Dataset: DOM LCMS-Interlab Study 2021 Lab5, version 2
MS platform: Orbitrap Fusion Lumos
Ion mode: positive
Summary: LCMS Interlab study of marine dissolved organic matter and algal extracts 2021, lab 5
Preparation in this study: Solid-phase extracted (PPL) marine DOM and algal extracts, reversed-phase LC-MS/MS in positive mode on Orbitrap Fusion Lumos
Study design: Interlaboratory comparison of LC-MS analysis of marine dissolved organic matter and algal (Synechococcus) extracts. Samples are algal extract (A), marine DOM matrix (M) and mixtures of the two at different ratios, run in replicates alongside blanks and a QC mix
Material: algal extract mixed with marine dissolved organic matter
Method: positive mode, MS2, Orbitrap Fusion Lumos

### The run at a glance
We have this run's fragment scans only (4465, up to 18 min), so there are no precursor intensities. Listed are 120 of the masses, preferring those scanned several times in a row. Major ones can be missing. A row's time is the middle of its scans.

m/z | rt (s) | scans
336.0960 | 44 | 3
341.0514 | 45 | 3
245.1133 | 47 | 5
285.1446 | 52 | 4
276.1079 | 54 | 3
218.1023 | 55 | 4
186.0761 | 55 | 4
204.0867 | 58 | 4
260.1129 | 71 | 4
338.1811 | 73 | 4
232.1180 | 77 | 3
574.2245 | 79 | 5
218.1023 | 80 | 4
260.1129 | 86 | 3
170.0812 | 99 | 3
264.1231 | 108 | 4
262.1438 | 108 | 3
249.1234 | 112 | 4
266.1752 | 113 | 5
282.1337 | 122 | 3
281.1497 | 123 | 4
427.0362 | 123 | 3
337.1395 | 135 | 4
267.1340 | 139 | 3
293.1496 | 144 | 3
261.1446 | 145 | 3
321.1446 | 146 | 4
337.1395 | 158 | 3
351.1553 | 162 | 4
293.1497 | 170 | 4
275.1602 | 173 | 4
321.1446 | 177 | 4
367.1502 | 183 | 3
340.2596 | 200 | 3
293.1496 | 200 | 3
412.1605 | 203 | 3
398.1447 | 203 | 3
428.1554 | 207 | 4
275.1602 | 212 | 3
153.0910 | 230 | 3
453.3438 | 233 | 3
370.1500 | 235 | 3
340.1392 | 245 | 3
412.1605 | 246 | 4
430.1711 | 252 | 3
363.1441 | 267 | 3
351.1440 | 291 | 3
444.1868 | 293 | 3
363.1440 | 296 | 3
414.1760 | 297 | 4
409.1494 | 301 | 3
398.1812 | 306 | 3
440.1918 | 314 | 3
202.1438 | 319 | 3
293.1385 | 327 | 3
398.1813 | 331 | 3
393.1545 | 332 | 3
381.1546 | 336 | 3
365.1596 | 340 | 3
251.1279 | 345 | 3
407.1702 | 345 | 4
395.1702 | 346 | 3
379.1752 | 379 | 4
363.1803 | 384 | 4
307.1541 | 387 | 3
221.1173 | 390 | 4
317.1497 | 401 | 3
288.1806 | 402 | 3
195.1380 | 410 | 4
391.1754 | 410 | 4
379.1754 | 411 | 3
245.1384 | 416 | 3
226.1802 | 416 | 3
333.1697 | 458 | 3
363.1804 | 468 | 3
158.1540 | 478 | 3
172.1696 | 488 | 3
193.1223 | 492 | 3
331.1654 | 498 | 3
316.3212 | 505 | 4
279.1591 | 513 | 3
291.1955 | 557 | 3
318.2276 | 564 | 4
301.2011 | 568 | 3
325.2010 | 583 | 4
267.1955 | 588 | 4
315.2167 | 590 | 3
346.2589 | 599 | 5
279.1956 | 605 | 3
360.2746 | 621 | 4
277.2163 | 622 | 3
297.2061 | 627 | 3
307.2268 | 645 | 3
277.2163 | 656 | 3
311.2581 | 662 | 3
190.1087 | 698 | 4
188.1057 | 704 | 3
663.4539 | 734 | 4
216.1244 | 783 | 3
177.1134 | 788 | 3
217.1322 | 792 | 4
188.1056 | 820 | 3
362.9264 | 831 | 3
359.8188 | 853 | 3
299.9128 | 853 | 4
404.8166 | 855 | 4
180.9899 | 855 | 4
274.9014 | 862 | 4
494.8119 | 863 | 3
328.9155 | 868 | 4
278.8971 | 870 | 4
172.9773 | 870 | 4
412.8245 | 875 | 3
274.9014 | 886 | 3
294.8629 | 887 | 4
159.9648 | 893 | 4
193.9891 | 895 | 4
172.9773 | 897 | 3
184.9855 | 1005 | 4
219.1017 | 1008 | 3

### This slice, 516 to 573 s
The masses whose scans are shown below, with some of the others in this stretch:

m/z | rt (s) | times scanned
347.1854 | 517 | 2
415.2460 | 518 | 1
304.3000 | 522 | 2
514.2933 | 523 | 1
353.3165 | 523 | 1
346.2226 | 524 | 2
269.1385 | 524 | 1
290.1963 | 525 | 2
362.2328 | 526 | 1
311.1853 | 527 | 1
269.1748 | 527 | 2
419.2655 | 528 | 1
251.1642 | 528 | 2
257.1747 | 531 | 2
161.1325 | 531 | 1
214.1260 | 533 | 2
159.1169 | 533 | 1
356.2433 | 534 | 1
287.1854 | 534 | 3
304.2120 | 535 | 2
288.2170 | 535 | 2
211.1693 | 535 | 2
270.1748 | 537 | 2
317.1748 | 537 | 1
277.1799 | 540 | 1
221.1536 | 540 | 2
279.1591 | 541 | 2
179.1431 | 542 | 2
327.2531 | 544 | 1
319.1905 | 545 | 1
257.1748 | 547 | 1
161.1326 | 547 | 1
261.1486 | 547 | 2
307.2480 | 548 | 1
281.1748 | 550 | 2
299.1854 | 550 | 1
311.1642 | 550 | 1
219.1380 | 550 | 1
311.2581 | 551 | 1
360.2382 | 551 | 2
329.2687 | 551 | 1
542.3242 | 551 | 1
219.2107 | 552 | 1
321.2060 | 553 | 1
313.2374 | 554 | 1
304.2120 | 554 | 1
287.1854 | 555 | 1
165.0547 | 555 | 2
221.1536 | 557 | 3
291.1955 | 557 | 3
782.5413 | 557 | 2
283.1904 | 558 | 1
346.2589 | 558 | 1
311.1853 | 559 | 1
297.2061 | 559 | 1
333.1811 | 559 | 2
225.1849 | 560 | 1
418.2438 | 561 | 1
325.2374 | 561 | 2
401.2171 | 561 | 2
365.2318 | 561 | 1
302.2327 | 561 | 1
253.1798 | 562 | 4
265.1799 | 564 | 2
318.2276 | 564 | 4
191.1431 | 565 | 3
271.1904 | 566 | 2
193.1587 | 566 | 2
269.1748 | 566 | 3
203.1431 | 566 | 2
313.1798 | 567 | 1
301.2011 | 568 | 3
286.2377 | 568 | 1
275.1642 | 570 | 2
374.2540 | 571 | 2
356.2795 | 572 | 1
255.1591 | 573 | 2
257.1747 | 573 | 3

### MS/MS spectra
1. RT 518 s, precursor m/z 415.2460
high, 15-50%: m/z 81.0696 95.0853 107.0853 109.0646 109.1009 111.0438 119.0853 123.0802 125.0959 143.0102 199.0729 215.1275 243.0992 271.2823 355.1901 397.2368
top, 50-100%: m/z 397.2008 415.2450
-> Ion formula probably C18H40O8P+. The call may need more than this one scan.
Peaks:
81.0696: C6H9+
95.0853: C7H11+
107.0853: C8H11+
109.0646: C7H9O+
109.1009: C8H13+
111.0438: C6H7O2+
119.0853: C9H11+
123.0802: C8H11O+
125.0959: C8H13O+
143.0102: C2H8O5P+
199.0729: C6H16O5P+
215.1275: C11H19O4+
243.0992: C8H20O6P+
415.2450: C18H40O8P+ (precursor)

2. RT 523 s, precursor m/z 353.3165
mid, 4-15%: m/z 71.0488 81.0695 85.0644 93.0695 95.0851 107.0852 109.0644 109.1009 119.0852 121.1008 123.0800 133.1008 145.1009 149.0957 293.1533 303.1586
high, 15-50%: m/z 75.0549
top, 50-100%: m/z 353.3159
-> Tentative formulas, best first: C21H41N2O2+ 0.56. Assuming C21H41N2O2+: fragment formulas: 149.0957 C10H13O+, 145.1009 C11H13+, 133.1008 C10H13+, 123.0800 C8H11O+, 121.1008 C9H13+, 119.0852 C9H11+, 109.1009 C8H13+, 109.0644 C7H9O+, 107.0852 C8H11+, 95.0851 C7H11+, 93.0695 C7H9+, 85.0644 C5H9O+, 81.0695 C6H9+, 75.0549 C2H7N2O+, 71.0488 C4H7O+.

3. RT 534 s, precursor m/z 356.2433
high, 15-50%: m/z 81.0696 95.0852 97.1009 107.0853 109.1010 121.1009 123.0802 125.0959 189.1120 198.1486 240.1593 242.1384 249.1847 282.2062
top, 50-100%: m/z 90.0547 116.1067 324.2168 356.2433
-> C19H34NO5+; most likely C19H33NO5 as [M+H]+. No structure assigned.
Peaks:
81.0696: C6H9+
90.0547: C3H8NO2+
95.0852: C7H11+
97.1009: C7H13+
107.0853: C8H11+
109.1010: C8H13+
116.1067: C6H14NO+
121.1009: C9H13+
123.0802: C8H11O+
125.0959: C8H13O+
189.1120: C9H17O4+
198.1486: C11H20NO2+
240.1593: C13H22NO3+
242.1384: C12H20NO4+
249.1847: C16H25O2+
282.2062: C16H28NO3+ (C3H6O2 lost)
324.2168: C18H30NO4+ (CH4O lost)
356.2433: C19H34NO5+ (precursor)

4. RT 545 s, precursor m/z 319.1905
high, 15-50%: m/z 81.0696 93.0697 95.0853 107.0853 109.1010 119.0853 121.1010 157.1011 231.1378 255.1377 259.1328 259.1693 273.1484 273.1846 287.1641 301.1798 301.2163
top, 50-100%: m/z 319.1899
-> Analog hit: parthenolide | C=C1C(=O)OC2C1CCC(C)=CCCC1(C)OC21 | [M+H]+ | delta +70.0419 | +C4H6O. That gives C19H26O4 ([M+H]+). The link is tentative.
Peaks:
81.0696: C6H9+
93.0697: C7H9+
95.0853: C7H11+
107.0853: C8H11+
109.1010: C8H13+
119.0853: C9H11+
121.1010: C9H13+
157.1011: C12H13+
231.1378: C15H19O2+ (C4H8O2 lost)
259.1328: C16H19O3+ (C3H8O lost)
259.1693: C17H23O2+ (C2H4O2 lost)
273.1484: C17H21O3+ (C2H6O lost)
273.1846: C18H25O2+ (CH2O2 lost)
301.1798: C19H25O3+ (H2O lost)
319.1899: C19H27O4+ (precursor)

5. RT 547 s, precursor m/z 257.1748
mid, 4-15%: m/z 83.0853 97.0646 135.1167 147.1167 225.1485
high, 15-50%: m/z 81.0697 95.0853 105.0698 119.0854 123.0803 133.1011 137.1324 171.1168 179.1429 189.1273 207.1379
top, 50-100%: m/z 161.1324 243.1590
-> Tentatively the lipid FA 13:2;O2 methyl ester (C14H24O4, [M+H]+).
Peaks:
81.0697: C6H9+
83.0853: C6H11+
95.0853: C7H11+
97.0646: C6H9O+
105.0698: C8H9+
119.0854: C9H11+
123.0803: C8H11O+
133.1011: C10H13+
135.1167: C10H15+
137.1324: C10H17+
147.1167: C11H15+
161.1324: C12H17+
171.1168: C13H15+
179.1429: C12H19O+ (C2H6O3 lost)
189.1273: C13H17O+
207.1379: C13H19O2+
225.1485: C13H21O3+ (CH4O lost)
243.1590: C13H23O4+ (CH2 lost)

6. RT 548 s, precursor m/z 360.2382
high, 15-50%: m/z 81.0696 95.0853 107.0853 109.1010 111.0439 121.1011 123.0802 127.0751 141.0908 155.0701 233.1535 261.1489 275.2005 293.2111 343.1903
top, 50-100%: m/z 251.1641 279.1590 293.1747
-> C18H34NO6+; most likely C18H30O6 as [M+NH4]+. No structure assigned.
Peaks:
81.0696: C6H9+
95.0853: C7H11+
107.0853: C8H11+
109.1010: C8H13+
111.0439: C6H7O2+
121.1011: C9H13+
123.0802: C8H11O+
127.0751: C7H11O2+
141.0908: C8H13O2+
155.0701: C8H11O3+
233.1535: C15H21O2+
251.1641: C15H23O3+
261.1489: C16H21O3+
279.1590: C16H23O4+
293.1747: C17H25O4+

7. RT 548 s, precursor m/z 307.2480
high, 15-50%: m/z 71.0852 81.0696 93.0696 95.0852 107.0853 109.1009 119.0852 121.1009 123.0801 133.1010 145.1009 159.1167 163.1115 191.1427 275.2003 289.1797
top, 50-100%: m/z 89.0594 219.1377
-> C16H35O5+; most likely C16H34O5 as [M+H]+. No structure assigned. This scan alone may not settle the call.
Peaks:
71.0852: C5H11+
81.0696: C6H9+
89.0594: C4H9O2+
93.0696: C7H9+
95.0852: C7H11+
107.0853: C8H11+
109.1009: C8H13+
119.0852: C9H11+
121.1009: C9H13+
123.0801: C8H11O+
133.1010: C10H13+
145.1009: C11H13+
159.1167: C12H15+
163.1115: C11H15O+
191.1427: C13H19O+

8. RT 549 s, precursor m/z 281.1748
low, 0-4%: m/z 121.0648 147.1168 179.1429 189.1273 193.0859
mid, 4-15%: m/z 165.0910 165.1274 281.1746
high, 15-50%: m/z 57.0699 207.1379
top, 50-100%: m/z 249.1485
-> Ion formula C16H25O4+; adduct and structure open.
Peaks:
57.0699: C4H9+
165.0910: C10H13O2+
165.1274: C11H17O+
207.1379: C13H19O2+ (C3H6O2 lost)
249.1485: C15H21O3+ (CH4O lost)
281.1746: C16H25O4+ (precursor)

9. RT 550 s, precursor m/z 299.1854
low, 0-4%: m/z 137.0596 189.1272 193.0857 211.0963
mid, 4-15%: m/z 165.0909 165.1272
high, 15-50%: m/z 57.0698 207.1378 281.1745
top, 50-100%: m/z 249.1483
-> Ion formula C16H27O5+; adduct and structure open.
Peaks:
57.0698: C4H9+
165.0909: C10H13O2+
165.1272: C11H17O+
207.1378: C13H19O2+ (C3H8O3 lost)
249.1483: C15H21O3+
281.1745: C16H25O4+ (H2O lost)

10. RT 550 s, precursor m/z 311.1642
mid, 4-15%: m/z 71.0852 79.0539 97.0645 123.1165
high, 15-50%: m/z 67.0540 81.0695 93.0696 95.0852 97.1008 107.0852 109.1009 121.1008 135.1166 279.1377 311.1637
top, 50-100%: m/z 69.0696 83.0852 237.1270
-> Ion formula C20H23O3+; adduct and structure open.
Peaks:
67.0540: C5H7+
69.0696: C5H9+
71.0852: C5H11+
79.0539: C6H7+
81.0695: C6H9+
83.0852: C6H11+
93.0696: C7H9+
95.0852: C7H11+
97.0645: C6H9O+
97.1008: C7H13+
107.0852: C8H11+
109.1009: C8H13+
121.1008: C9H13+
123.1165: C9H15+
135.1166: C10H15+
237.1270: C17H17O+ (C3H6O2 lost)
279.1377: C19H19O2+ (CH4O lost)
311.1637: C20H23O3+ (precursor)

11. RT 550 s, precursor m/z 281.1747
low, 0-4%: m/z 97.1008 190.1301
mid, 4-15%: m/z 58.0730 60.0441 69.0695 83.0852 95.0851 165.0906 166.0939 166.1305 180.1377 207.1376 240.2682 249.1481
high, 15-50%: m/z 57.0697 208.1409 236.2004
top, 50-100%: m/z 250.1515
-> Ion formula probably C16H25O4+. Some main peaks are unassigned, so the spectrum may be mixed.

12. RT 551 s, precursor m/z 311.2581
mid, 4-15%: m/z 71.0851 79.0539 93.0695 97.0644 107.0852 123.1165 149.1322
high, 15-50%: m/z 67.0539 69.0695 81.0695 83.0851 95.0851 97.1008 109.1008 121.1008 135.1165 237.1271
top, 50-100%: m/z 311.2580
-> Ion formula C19H35O3+; adduct and structure open.
Peaks:
67.0539: C5H7+
69.0695: C5H9+
71.0851: C5H11+
79.0539: C6H7+
81.0695: C6H9+
83.0851: C6H11+
93.0695: C7H9+
95.0851: C7H11+
97.0644: C6H9O+
97.1008: C7H13+
107.0852: C8H11+
109.1008: C8H13+
121.1008: C9H13+
123.1165: C9H15+
135.1165: C10H15+
149.1322: C11H17+
311.2580: C19H35O3+ (precursor)

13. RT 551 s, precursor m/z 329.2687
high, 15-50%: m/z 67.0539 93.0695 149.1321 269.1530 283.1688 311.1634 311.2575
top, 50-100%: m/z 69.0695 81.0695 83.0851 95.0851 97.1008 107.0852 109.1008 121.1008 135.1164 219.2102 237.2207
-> Ion formula C19H37O4+; adduct and structure open.
Peaks:
67.0539: C5H7+
69.0695: C5H9+
81.0695: C6H9+
83.0851: C6H11+
93.0695: C7H9+
95.0851: C7H11+
97.1008: C7H13+
107.0852: C8H11+
109.1008: C8H13+
121.1008: C9H13+
135.1164: C10H15+
149.1321: C11H17+
219.2102: C16H27+
237.2207: C16H29O+ (C3H8O3 lost)
311.2575: C19H35O3+ (H2O lost)

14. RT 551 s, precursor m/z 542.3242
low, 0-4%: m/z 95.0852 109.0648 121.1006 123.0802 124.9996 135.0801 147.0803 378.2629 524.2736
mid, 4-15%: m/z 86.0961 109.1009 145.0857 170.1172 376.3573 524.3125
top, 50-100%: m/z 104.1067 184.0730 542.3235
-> Level 3: LPC 20:5 | C28H48NO7P | [M+H]+. Double-bond position and branching are not determined.
Peaks:
86.0961: C5H12N+
104.1067: C5H14NO+
109.1009: C8H13+
145.0857: C7H13O3+
170.1172: C9H16NO2+
184.0730: C5H15NO4P+
376.3573: C25H46NO+
524.3125: C28H47NO6P+ (H2O lost)
542.3235: C28H49NO7P+ (precursor)

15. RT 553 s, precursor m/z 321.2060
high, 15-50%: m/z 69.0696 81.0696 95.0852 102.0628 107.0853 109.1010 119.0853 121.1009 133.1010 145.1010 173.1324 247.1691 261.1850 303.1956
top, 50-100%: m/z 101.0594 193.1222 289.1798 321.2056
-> Ion formula C19H29O4+; adduct and structure open.
Peaks:
69.0696: C5H9+
81.0696: C6H9+
95.0852: C7H11+
101.0594: C5H9O2+
107.0853: C8H11+
109.1010: C8H13+
119.0853: C9H11+
121.1009: C9H13+
133.1010: C10H13+
145.1010: C11H13+
173.1324: C13H17+
193.1222: C12H17O2+
247.1691: C16H23O2+ (C3H6O2 lost)
261.1850: C17H25O2+ (C2H4O2 lost)
289.1798: C18H25O3+ (CH4O lost)
303.1956: C19H27O3+ (H2O lost)
321.2056: C19H29O4+ (precursor)

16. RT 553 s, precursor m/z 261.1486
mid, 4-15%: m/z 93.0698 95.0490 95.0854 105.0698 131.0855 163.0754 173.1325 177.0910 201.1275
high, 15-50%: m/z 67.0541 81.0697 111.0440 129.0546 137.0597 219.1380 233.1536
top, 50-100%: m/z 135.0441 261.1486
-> Ion formula C16H21O3+; adduct and structure open.
Peaks:
67.0541: C5H7+
81.0697: C6H9+
93.0698: C7H9+
95.0490: C6H7O+
95.0854: C7H11+
105.0698: C8H9+
111.0440: C6H7O2+
129.0546: C6H9O3+
131.0855: C10H11+
135.0441: C8H7O2+
137.0597: C8H9O2+
163.0754: C10H11O2+ (C6H10O lost)
173.1325: C13H17+ (C3H4O3 lost)
177.0910: C11H13O2+ (C5H8O lost)
201.1275: C14H17O+ (C2H4O2 lost)
219.1380: C14H19O2+ (C2H2O lost)
233.1536: C15H21O2+ (CO lost)
261.1486: C16H21O3+ (precursor)

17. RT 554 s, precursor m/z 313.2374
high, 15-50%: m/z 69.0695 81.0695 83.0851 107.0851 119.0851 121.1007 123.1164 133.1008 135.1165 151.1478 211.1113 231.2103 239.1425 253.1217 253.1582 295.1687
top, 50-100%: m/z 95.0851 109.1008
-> Ion formula C18H33O4+; adduct and structure open.
Peaks:
69.0695: C5H9+
81.0695: C6H9+
83.0851: C6H11+
95.0851: C7H11+
107.0851: C8H11+
109.1008: C8H13+
119.0851: C9H11+
121.1007: C9H13+
123.1164: C9H15+
133.1008: C10H13+
135.1165: C10H15+
151.1478: C11H19+
231.2103: C17H27+

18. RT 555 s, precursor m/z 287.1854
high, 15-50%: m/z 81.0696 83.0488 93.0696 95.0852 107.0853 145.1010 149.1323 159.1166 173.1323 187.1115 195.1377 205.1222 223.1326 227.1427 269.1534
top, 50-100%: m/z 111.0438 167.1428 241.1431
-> C15H27O5+; most likely C15H26O5 as [M+H]+. No structure assigned.
Peaks:
81.0696: C6H9+
83.0488: C5H7O+
93.0696: C7H9+
95.0852: C7H11+
107.0853: C8H11+
111.0438: C6H7O2+
145.1010: C11H13+
149.1323: C11H17+
159.1166: C12H15+
167.1428: C11H19O+
173.1323: C13H17+
187.1115: C13H15O+
195.1377: C12H19O2+ (C3H8O3 lost)
205.1222: C13H17O2+
223.1326: C13H19O3+
241.1431: C13H21O4+ (C2H6O lost)

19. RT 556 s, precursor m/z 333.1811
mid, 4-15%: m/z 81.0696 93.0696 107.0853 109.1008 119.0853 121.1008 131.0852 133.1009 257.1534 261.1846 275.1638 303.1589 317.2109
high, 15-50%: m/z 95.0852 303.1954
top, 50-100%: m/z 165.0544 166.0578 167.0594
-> Ion formula probably C18H25N2O4+. This scan alone may not settle the call.
Peaks:
81.0696: C6H9+
93.0696: C7H9+
95.0852: C7H11+
107.0853: C8H11+
109.1008: C8H13+
119.0853: C9H11+
121.1008: C9H13+
131.0852: C10H11+
133.1009: C10H13+
165.0544: C9H9O3+
167.0594: C11H7N2+
257.1534: C17H21O2+ (CH4N2O2 lost)
261.1846: C17H25O2+ (CN2O2 lost)
275.1638: C17H23O3+ (CH2N2O lost)

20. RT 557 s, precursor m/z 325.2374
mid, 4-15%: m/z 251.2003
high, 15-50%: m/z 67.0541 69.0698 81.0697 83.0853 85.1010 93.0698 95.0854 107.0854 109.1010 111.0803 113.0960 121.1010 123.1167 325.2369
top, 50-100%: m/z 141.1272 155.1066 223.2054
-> Ion formula probably C19H33O4+.
Peaks:
67.0541: C5H7+
69.0698: C5H9+
81.0697: C6H9+
83.0853: C6H11+
85.1010: C6H13+
93.0698: C7H9+
95.0854: C7H11+
107.0854: C8H11+
109.1010: C8H13+
111.0803: C7H11O+
113.0960: C7H13O+
121.1010: C9H13+
123.1167: C9H15+
141.1272: C9H17O+
155.1066: C9H15O2+
223.2054: C15H27O+
251.2003: C16H27O2+ (C3H6O2 lost)
325.2369: C19H33O4+ (precursor)

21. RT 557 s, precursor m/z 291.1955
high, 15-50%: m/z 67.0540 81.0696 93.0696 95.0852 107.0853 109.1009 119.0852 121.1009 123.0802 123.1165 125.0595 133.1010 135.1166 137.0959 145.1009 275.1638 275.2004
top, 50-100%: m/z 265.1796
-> Ion formula C18H27O3+; adduct and structure open.
Peaks:
67.0540: C5H7+
81.0696: C6H9+
93.0696: C7H9+
95.0852: C7H11+
107.0853: C8H11+
109.1009: C8H13+
119.0852: C9H11+
121.1009: C9H13+
123.0802: C8H11O+
123.1165: C9H15+
125.0595: C7H9O2+
133.1010: C10H13+
135.1166: C10H15+
137.0959: C9H13O+
145.1009: C11H13+
265.1796: C16H25O3+ (C2H2 lost)
275.1638: C17H23O3+ (CH4 lost)

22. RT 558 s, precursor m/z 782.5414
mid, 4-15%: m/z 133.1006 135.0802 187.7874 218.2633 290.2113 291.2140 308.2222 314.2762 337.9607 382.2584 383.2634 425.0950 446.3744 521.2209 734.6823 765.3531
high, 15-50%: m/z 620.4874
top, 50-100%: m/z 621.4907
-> Ion formula probably C43H76NO11+.
Peaks:
133.1006: C10H13+
135.0802: C9H11O+
290.2113: C18H28NO2+
308.2222: C18H30NO3+
382.2584: C21H36NO5+
383.2634: C18H39O8+
620.4874: C37H66NO6+
621.4907: C34H69O9+

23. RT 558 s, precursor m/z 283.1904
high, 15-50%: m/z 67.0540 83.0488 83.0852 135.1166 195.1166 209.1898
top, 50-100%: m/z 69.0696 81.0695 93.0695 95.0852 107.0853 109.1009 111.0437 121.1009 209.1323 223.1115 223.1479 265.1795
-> Ion formula C16H27O4+; adduct and structure open.
Peaks:
67.0540: C5H7+
69.0696: C5H9+
81.0695: C6H9+
83.0488: C5H7O+
83.0852: C6H11+
93.0695: C7H9+
95.0852: C7H11+
107.0853: C8H11+
109.1009: C8H13+
111.0437: C6H7O2+
121.1009: C9H13+
135.1166: C10H15+
195.1166: C15H15+
209.1898: C14H25O+ (C2H2O3 lost)
265.1795: C16H25O3+ (H2O lost)

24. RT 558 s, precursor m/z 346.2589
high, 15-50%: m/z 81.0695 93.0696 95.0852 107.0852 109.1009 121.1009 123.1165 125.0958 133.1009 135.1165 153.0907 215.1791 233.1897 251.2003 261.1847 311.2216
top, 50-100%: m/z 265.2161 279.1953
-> Ion formula C18H36NO5+; adduct and structure open.
Peaks:
81.0695: C6H9+
93.0696: C7H9+
95.0852: C7H11+
107.0852: C8H11+
109.1009: C8H13+
121.1009: C9H13+
123.1165: C9H15+
125.0958: C8H13O+
133.1009: C10H13+
135.1165: C10H15+
153.0907: C9H13O2+
215.1791: C16H23+
233.1897: C16H25O+
251.2003: C16H27O2+
261.1847: C17H25O2+
265.2161: C17H29O2+
279.1953: C17H27O3+
311.2216: C18H31O4+ (H2O + NH3 lost)

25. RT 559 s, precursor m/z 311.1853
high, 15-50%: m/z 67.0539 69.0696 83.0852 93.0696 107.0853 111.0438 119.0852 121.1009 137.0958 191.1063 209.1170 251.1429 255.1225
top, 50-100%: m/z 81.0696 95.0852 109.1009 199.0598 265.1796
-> Ion formula probably C17H27O5+.
Peaks:
67.0539: C5H7+
69.0696: C5H9+
81.0696: C6H9+
83.0852: C6H11+
93.0696: C7H9+
95.0852: C7H11+
107.0853: C8H11+
109.1009: C8H13+
111.0438: C6H7O2+
119.0852: C9H11+
121.1009: C9H13+
137.0958: C9H13O+
191.1063: C12H15O2+
199.0598: C9H11O5+
209.1170: C12H17O3+
255.1225: C13H19O5+ (C4H8 lost)
265.1796: C16H25O3+ (CH2O2 lost)

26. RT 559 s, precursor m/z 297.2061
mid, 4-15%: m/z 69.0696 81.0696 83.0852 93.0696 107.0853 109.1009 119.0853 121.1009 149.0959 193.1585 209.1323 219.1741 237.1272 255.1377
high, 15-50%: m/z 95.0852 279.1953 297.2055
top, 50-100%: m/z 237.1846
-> Ion formula C17H29O4+; adduct and structure open.
Peaks:
69.0696: C5H9+
81.0696: C6H9+
83.0852: C6H11+
93.0696: C7H9+
95.0852: C7H11+
107.0853: C8H11+
109.1009: C8H13+
119.0853: C9H11+
121.1009: C9H13+
149.0959: C10H13O+
193.1585: C13H21O+
209.1323: C16H17+
219.1741: C15H23O+ (C2H6O3 lost)
237.1846: C15H25O2+ (C2H4O2 lost)
279.1953: C17H27O3+ (H2O lost)
297.2055: C17H29O4+ (precursor)

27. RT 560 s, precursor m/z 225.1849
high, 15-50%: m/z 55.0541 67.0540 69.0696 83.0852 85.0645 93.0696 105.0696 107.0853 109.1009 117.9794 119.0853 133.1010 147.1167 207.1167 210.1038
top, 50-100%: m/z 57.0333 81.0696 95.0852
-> Ion formula C14H25O2+; adduct and structure open.
Peaks:
55.0541: C4H7+
57.0333: C3H5O+
67.0540: C5H7+
69.0696: C5H9+
81.0696: C6H9+
83.0852: C6H11+
85.0645: C5H9O+
93.0696: C7H9+
95.0852: C7H11+
105.0696: C8H9+
107.0853: C8H11+
109.1009: C8H13+
119.0853: C9H11+
147.1167: C11H15+

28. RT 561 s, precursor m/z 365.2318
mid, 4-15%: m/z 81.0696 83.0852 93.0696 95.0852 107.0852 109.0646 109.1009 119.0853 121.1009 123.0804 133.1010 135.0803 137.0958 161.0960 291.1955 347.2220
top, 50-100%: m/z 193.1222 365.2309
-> Ion formula C21H33O5+; adduct and structure open.
Peaks:
81.0696: C6H9+
83.0852: C6H11+
93.0696: C7H9+
95.0852: C7H11+
107.0852: C8H11+
109.0646: C7H9O+
109.1009: C8H13+
119.0853: C9H11+
121.1009: C9H13+
123.0804: C8H11O+
133.1010: C10H13+
135.0803: C9H11O+
137.0958: C9H13O+
161.0960: C11H13O+
193.1222: C12H17O2+
291.1955: C18H27O3+ (C3H6O2 lost)
347.2220: C21H31O4+ (H2O lost)
365.2309: C21H33O5+ (precursor)

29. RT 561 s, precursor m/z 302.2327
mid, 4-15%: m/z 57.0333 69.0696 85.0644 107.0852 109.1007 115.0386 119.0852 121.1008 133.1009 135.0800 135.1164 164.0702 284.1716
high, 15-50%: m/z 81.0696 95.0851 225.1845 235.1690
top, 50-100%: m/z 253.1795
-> C16H32NO4+; most likely C16H28O4 as [M+NH4]+. No structure assigned.
Peaks:
57.0333: C3H5O+
69.0696: C5H9+
81.0696: C6H9+
85.0644: C5H9O+
95.0851: C7H11+
107.0852: C8H11+
109.1007: C8H13+
115.0386: C5H7O3+
119.0852: C9H11+
121.1008: C9H13+
133.1009: C10H13+
135.0800: C9H11O+
135.1164: C10H15+
225.1845: C14H25O2+ (C2H7NO2 lost)
235.1690: C15H23O2+
253.1795: C15H25O3+

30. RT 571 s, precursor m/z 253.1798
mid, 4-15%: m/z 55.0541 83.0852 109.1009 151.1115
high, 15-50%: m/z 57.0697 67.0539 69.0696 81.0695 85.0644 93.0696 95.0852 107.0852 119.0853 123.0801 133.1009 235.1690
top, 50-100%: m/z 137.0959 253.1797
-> Ion formula C15H25O3+; adduct and structure open.
Peaks:
55.0541: C4H7+
57.0697: C4H9+
67.0539: C5H7+
69.0696: C5H9+
81.0695: C6H9+
83.0852: C6H11+
85.0644: C5H9O+
93.0696: C7H9+
95.0852: C7H11+
107.0852: C8H11+
109.1009: C8H13+
119.0853: C9H11+
123.0801: C8H11O+
133.1009: C10H13+
137.0959: C9H13O+
151.1115: C10H15O+
235.1690: C15H23O2+ (H2O lost)
253.1797: C15H25O3+ (precursor)

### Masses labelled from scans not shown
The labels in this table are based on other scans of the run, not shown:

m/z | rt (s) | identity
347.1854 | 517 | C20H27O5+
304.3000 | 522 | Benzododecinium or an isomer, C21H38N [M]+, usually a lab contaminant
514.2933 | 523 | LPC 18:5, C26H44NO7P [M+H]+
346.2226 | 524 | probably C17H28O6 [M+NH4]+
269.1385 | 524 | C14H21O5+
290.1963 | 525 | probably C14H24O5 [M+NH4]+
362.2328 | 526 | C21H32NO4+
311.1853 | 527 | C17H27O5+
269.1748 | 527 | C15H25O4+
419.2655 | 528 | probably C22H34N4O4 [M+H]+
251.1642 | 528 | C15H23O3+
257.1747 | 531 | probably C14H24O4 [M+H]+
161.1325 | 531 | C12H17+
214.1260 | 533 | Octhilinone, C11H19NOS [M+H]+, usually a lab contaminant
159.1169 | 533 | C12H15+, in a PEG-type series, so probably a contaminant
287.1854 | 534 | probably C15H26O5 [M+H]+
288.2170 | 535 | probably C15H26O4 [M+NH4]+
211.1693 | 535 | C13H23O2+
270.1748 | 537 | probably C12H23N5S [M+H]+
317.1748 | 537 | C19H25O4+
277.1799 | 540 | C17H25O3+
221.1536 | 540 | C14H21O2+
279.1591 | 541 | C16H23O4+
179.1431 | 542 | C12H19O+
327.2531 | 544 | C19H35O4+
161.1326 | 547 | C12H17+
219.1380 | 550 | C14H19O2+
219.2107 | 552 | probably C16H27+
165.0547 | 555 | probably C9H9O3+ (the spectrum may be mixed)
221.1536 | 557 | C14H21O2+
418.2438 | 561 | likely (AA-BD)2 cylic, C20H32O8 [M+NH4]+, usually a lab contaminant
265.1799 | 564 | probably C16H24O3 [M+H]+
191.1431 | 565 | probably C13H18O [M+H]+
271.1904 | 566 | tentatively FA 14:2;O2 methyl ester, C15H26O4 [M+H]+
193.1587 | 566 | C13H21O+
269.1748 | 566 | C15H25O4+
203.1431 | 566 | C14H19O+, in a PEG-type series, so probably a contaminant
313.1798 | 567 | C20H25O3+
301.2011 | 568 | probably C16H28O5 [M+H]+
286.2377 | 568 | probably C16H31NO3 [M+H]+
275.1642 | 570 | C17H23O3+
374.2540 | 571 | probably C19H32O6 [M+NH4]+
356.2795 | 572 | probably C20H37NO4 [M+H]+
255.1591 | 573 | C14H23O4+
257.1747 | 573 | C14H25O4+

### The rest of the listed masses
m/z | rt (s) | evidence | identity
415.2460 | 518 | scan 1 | tentatively C18H40O8P+
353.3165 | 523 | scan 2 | unknown
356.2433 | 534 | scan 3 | probably C19H33NO5 [M+H]+
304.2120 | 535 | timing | probably [M+NH4]+ of the molecule that gives 287.1854 (C15H26O5)
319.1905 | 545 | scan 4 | probably C19H26O4 [M+H]+
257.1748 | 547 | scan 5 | tentatively FA 13:2;O2 methyl ester, C14H24O4 [M+H]+
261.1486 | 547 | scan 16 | C16H21O3+
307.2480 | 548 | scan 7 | probably C16H34O5 [M+H]+
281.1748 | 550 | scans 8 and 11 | C16H25O4+
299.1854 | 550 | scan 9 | C16H27O5+
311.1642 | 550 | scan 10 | C20H23O3+
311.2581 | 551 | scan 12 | C19H35O3+
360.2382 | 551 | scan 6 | probably C18H30O6 [M+NH4]+
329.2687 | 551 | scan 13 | C19H37O4+
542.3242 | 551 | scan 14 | LPC 20:5, C28H48NO7P [M+H]+
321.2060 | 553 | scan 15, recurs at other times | C19H29O4+ (perhaps background, or a peak's tail)
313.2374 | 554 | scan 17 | C18H33O4+
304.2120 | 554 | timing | probably [M+NH4]+ of the molecule that gives 287.1854 (C15H26O5)
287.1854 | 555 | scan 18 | probably C15H26O5 [M+H]+
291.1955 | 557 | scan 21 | C18H27O3+, in a PEG-type series, so probably a contaminant
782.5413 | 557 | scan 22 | tentatively C43H76NO11+
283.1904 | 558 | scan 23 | C16H27O4+
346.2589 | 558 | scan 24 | C18H36NO5+
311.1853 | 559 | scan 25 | tentatively C17H27O5+
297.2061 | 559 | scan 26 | C17H29O4+
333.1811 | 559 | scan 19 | tentatively C18H25N2O4+
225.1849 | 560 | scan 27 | C14H25O2+
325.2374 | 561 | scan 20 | tentatively C19H33O4+
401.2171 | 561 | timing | probably [M+H]+ of the molecule that gives 418.2438 (likely (AA-BD)2 cylic), usually a lab contaminant
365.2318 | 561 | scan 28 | C21H33O5+
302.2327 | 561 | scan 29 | probably C16H28O4 [M+NH4]+
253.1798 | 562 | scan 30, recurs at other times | C15H25O3+ (perhaps background, or a peak's tail)
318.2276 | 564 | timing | probably [M+NH4]+ of the molecule that gives 301.2011 (C16H28O5)

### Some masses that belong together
- At 534 s, 2 masses probably come from one molecule, C15H26O5: 287.1854 [M+H]+ and 304.2120 [M+NH4]+.
- At 555 s, 2 masses probably come from one molecule, C15H26O5: 287.1854 [M+H]+ and 304.2120 [M+NH4]+.
- At 561 s, 2 masses probably come from one molecule, likely (AA-BD)2 cylic (C20H32O8), usually a lab contaminant: 418.2438 [M+NH4]+ and 401.2171 [M+H]+.
- At 568 s, 2 masses probably come from one molecule, C16H28O5: 301.2011 [M+H]+ and 318.2276 [M+NH4]+.